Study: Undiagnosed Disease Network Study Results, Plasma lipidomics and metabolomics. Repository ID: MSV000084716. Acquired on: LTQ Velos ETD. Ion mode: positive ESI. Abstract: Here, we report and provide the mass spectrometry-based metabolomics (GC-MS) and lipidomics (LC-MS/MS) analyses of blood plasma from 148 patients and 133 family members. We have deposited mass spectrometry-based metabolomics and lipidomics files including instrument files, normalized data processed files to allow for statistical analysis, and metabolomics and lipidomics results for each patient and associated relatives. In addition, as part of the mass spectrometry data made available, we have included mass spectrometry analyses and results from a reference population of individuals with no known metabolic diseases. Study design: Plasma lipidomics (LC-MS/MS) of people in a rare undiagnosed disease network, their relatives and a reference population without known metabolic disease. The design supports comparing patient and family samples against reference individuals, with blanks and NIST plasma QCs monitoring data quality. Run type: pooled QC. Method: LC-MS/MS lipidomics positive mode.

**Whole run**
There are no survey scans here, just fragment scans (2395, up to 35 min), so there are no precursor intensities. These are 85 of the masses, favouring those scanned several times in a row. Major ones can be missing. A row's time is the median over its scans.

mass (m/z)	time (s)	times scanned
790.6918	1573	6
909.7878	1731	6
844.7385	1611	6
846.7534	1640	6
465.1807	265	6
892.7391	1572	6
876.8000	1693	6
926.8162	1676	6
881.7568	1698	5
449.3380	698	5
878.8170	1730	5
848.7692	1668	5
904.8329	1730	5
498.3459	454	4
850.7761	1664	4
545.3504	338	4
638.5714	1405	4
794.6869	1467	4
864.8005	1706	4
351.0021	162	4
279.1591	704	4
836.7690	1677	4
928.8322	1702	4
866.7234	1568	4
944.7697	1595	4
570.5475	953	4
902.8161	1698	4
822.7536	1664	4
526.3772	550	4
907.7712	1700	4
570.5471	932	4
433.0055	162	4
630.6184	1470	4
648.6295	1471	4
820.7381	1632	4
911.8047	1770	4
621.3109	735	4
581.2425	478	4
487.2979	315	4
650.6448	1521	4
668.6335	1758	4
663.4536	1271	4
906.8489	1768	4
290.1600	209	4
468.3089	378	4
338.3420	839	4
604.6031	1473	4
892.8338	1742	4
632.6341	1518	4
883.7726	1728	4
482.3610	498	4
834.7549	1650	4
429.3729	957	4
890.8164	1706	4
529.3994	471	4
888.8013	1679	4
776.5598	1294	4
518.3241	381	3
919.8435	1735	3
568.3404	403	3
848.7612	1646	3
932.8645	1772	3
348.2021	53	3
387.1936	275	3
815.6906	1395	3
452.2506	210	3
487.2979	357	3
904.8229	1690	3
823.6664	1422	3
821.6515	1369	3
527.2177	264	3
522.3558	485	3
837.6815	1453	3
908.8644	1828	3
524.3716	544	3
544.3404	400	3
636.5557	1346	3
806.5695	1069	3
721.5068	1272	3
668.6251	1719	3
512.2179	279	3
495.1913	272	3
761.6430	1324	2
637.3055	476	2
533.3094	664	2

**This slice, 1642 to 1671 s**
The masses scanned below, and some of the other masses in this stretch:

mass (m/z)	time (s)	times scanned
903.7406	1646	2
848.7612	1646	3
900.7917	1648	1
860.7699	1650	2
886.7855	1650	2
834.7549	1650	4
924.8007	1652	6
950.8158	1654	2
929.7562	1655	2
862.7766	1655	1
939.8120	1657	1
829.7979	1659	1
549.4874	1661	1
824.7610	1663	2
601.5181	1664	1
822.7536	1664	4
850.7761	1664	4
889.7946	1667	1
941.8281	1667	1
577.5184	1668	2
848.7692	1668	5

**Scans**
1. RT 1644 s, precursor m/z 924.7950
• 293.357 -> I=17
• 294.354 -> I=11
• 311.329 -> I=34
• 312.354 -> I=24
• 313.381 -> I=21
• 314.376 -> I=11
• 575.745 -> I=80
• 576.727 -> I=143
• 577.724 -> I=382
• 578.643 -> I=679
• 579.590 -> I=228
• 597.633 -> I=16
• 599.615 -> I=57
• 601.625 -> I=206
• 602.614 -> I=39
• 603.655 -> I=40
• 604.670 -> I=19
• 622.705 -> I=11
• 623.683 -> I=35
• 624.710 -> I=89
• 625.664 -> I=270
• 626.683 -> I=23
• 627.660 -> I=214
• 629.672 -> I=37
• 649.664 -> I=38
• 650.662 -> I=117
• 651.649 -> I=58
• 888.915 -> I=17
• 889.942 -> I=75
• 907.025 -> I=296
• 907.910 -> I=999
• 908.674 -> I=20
Best ion formula, uncertain: C59H104NO6+. The selected precursor is its M+2 isotope peak.

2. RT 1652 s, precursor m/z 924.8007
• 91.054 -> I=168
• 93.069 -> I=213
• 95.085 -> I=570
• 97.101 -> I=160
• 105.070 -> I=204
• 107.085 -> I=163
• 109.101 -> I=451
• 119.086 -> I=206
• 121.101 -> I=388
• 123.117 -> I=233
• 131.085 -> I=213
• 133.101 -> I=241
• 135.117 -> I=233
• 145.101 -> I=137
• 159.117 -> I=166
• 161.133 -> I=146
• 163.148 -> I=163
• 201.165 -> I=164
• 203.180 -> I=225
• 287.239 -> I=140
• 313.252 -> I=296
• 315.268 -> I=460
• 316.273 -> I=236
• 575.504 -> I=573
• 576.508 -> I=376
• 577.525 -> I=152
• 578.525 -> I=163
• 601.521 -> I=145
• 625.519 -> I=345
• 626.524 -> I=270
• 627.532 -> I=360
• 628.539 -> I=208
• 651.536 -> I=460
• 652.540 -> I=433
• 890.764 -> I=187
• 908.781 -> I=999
triacylglycerol; TG 56:6; C59H102O6; [M+NH4]+.
Peak assignments:
  91.054 C7H7+
  93.069 C7H9+
  95.085 C7H11+
  97.101 C7H13+
  105.070 C8H9+
  107.085 C8H11+
  109.101 C8H13+
  119.086 C9H11+
  121.101 C9H13+
  123.117 C9H15+
  131.085 C10H11+
  133.101 C10H13+
  135.117 C10H15+
  145.101 C11H13+
  159.117 C12H15+
  161.133 C12H17+
  163.148 C12H19+
  201.165 C15H21+
  203.180 C15H23+
  313.252 C22H33O+
  315.268 C22H35O+
  575.504 C37H67O4+
  601.521 C39H69O4+
  625.519 C41H69O4+
  651.536 C43H71O4+
  890.764 C58H100NO5+
  908.781 C59H104O6+•

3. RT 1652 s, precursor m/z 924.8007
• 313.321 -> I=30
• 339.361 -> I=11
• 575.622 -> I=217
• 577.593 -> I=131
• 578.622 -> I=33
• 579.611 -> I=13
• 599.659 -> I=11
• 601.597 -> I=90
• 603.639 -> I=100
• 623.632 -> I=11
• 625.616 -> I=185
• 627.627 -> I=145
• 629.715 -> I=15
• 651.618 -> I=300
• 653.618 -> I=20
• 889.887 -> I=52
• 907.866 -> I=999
Composition C59H106NO6+; not identified further. A better scan would help confirm this.

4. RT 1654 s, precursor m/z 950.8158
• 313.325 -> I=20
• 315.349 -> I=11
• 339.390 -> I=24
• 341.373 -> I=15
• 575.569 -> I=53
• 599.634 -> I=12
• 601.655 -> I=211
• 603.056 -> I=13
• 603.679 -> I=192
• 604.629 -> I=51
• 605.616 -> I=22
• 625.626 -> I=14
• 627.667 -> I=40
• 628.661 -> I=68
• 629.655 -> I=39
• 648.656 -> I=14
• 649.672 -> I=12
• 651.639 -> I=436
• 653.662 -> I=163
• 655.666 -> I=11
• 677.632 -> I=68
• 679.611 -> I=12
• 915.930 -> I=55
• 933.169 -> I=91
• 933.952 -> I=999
Best ion formula, uncertain: C61H108NO6+. A better scan would help confirm this.

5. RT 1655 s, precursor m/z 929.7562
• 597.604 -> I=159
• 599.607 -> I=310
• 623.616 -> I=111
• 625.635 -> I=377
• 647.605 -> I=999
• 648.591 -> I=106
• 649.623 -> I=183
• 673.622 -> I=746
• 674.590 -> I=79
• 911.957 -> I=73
Appears at about the same time as scan 2, and the two masses fit one molecule, C59H102O6, as [M+NH4]+ there and [M+Na]+ here. The ion is then C59H102NaO6+.

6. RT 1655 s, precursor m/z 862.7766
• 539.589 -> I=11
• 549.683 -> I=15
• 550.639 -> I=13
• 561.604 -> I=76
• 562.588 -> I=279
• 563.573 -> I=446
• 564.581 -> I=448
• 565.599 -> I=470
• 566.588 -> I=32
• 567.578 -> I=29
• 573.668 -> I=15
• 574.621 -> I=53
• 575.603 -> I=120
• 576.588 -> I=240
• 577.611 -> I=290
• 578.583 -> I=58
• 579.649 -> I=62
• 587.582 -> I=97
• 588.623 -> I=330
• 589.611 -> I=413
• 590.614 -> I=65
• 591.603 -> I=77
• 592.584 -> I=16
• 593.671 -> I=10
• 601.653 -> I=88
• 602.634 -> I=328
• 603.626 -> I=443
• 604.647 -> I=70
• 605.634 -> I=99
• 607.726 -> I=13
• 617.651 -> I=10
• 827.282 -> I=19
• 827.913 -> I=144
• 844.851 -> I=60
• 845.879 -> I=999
Best ion formula, uncertain: C54H102NO6+. The selected precursor is its M+2 isotope peak.

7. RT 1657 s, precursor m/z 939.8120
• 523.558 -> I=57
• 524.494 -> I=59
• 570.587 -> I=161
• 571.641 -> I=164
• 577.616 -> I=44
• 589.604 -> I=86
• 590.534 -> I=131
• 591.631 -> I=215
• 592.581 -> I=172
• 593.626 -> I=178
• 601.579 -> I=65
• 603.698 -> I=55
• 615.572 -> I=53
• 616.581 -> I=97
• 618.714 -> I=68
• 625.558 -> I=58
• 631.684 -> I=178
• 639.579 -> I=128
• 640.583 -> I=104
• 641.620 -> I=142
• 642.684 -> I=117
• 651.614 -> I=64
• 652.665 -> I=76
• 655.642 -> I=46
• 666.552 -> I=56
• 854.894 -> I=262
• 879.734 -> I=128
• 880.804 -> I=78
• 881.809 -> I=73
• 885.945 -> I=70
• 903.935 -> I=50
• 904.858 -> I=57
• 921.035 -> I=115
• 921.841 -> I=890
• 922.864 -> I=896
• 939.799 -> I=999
Best ion formula, uncertain: C59H107N2O6+. Another ion of the same compound would help confirm this.

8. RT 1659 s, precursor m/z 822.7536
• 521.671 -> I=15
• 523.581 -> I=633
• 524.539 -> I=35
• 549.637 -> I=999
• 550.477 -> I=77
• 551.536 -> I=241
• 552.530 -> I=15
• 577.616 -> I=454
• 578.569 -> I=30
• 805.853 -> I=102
Best ion formula, uncertain: C51H100NO6+. A better scan would help confirm this.

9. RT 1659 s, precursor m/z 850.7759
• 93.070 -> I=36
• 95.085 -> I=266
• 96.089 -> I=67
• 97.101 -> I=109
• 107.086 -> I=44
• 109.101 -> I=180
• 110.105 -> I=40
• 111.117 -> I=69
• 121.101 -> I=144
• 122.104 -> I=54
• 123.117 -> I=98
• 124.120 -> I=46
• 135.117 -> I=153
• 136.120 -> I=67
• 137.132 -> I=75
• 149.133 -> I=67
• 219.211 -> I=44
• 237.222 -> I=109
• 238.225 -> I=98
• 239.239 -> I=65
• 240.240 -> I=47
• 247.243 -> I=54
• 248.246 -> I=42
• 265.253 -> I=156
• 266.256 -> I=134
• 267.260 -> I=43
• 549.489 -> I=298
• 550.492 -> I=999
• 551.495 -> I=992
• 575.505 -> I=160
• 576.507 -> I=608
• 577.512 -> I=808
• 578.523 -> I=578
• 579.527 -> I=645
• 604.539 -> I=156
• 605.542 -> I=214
Composition C53H102NO6+; not identified further. The selected precursor is its M+2 isotope peak.

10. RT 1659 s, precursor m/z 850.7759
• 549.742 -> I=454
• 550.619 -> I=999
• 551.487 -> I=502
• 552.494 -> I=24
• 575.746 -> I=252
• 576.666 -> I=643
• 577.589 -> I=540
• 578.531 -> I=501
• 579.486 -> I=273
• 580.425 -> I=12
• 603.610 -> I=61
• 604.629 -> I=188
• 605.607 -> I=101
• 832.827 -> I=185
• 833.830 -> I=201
Best ion formula, uncertain: C53H102NO6+. The selected precursor is its M+2 isotope peak.

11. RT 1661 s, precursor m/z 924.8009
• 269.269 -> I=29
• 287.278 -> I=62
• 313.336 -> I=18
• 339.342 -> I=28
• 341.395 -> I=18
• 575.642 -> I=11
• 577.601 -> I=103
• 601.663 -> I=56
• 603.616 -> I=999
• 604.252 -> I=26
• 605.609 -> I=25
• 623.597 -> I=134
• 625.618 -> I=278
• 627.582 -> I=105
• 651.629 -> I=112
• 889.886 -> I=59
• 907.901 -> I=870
Best ion formula, uncertain: C59H106NO6+.

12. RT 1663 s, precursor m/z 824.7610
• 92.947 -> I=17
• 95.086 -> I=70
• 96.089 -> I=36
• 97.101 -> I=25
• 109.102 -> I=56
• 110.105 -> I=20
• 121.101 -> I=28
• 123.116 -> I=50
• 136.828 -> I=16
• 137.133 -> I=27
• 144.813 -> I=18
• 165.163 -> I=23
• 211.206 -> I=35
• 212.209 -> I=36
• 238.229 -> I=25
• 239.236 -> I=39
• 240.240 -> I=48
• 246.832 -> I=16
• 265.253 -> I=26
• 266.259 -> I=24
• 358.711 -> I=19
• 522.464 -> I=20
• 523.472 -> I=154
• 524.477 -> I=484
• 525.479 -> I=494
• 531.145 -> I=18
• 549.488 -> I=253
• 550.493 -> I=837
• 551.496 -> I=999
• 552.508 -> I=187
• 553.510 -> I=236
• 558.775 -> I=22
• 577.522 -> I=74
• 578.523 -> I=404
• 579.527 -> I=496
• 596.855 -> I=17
Best ion formula, uncertain: C51H100NO6+. The selected precursor is its M+2 isotope peak.

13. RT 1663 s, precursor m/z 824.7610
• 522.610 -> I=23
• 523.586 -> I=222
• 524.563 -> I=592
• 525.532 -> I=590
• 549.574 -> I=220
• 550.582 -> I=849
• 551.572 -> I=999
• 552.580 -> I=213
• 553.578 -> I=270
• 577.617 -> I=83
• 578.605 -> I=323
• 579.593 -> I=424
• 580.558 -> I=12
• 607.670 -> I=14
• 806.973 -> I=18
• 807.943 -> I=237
Best ion formula, uncertain: C51H100NO6+. The selected precursor is its M+2 isotope peak.

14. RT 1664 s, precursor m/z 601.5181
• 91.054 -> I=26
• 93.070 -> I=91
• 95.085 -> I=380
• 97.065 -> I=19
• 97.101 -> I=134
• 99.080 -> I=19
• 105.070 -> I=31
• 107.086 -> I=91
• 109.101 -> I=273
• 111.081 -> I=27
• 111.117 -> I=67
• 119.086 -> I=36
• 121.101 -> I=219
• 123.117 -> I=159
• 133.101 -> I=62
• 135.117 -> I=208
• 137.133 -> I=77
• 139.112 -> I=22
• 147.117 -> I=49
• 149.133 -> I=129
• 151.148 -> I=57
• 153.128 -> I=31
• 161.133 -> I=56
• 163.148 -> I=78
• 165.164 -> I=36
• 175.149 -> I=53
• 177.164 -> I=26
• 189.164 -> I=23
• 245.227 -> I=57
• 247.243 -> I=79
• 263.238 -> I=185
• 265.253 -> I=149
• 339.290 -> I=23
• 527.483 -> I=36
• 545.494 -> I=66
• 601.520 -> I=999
C39H69O4+; most likely C39H70O5 as [M+H-H2O]+. No structure assigned. (p = 0.85).
Peak assignments:
  91.054 C7H7+
  93.070 C7H9+
  95.085 C7H11+
  97.065 C6H9O+
  97.101 C7H13+
  99.080 C6H11O+
  105.070 C8H9+
  107.086 C8H11+
  109.101 C8H13+
  111.081 C7H11O+
  111.117 C8H15+
  119.086 C9H11+
  121.101 C9H13+
  123.117 C9H15+
  133.101 C10H13+
  135.117 C10H15+
  137.133 C10H17+
  139.112 C9H15O+
  147.117 C11H15+
  149.133 C11H17+
  151.148 C11H19+
  153.128 C10H17O+
  161.133 C12H17+
  163.148 C12H19+
  165.164 C12H21+
  175.149 C13H19+
  177.164 C13H21+
  189.164 C14H21+
  245.227 C18H29+
  247.243 C18H31+
  263.238 C18H31O+
  265.253 C18H33O+
  339.290 C21H39O3+
  527.483 C36H63O2+ (loss of C3H6O2)
  545.494 C36H65O3+ (loss of C3H4O)
  601.520 precursor

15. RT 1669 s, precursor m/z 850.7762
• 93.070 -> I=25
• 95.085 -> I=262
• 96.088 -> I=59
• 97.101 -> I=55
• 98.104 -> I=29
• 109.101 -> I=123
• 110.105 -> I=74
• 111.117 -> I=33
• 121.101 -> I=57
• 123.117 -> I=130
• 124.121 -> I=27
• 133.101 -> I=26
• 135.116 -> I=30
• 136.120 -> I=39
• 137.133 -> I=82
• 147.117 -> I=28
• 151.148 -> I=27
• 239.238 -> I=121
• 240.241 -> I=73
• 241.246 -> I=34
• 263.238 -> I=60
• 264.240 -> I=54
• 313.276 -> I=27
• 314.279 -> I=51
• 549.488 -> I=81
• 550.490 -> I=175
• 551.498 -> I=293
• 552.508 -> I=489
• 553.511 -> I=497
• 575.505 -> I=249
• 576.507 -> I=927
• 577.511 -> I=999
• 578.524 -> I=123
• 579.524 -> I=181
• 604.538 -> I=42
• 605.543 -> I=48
Composition C53H102NO6+; not identified further. The selected precursor is its M+2 isotope peak.

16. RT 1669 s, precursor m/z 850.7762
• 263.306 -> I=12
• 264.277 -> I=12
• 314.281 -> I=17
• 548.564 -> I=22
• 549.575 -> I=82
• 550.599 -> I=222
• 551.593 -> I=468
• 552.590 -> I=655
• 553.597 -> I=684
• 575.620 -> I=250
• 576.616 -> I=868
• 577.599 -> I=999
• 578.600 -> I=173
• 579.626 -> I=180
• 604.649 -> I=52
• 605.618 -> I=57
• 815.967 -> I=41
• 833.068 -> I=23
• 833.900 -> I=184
Best ion formula, uncertain: C53H102NO6+. The selected precursor is its M+2 isotope peak.

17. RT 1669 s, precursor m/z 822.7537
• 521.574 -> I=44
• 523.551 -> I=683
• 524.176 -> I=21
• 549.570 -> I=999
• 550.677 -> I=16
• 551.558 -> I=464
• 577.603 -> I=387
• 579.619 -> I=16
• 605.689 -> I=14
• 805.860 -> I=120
Composition C51H100NO6+; not identified further. A better scan would help confirm this.

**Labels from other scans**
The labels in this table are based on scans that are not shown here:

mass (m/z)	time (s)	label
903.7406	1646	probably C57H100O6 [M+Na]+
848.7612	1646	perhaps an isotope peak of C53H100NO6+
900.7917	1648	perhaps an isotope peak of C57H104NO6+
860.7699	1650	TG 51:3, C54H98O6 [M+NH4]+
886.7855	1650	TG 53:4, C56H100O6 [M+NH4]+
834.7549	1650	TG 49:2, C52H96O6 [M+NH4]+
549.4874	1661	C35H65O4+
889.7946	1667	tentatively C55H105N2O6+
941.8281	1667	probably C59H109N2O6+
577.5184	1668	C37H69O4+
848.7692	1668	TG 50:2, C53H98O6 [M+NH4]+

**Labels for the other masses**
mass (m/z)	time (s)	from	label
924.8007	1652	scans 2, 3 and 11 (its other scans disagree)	TG 56:6, C59H102O6 [M+NH4]+
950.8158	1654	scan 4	tentatively C61H108NO6+
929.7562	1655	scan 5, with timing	probably [M+Na]+ of the molecule that gives 924.8007 (TG 56:6)
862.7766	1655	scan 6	perhaps an isotope peak of C54H102NO6+
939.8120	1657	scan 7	tentatively C59H107N2O6+
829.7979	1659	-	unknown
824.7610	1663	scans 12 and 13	perhaps an isotope peak of C51H100NO6+
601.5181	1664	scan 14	probably C39H70O5 [M+H-H2O]+
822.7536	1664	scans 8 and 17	tentatively C51H100NO6+
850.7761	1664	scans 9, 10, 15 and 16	perhaps an isotope peak of C53H102NO6+

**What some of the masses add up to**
- At 1652 s, 2 masses probably come from one molecule, TG 56:6 (C59H102O6): 924.8007 [M+NH4]+ and 929.7562 [M+Na]+.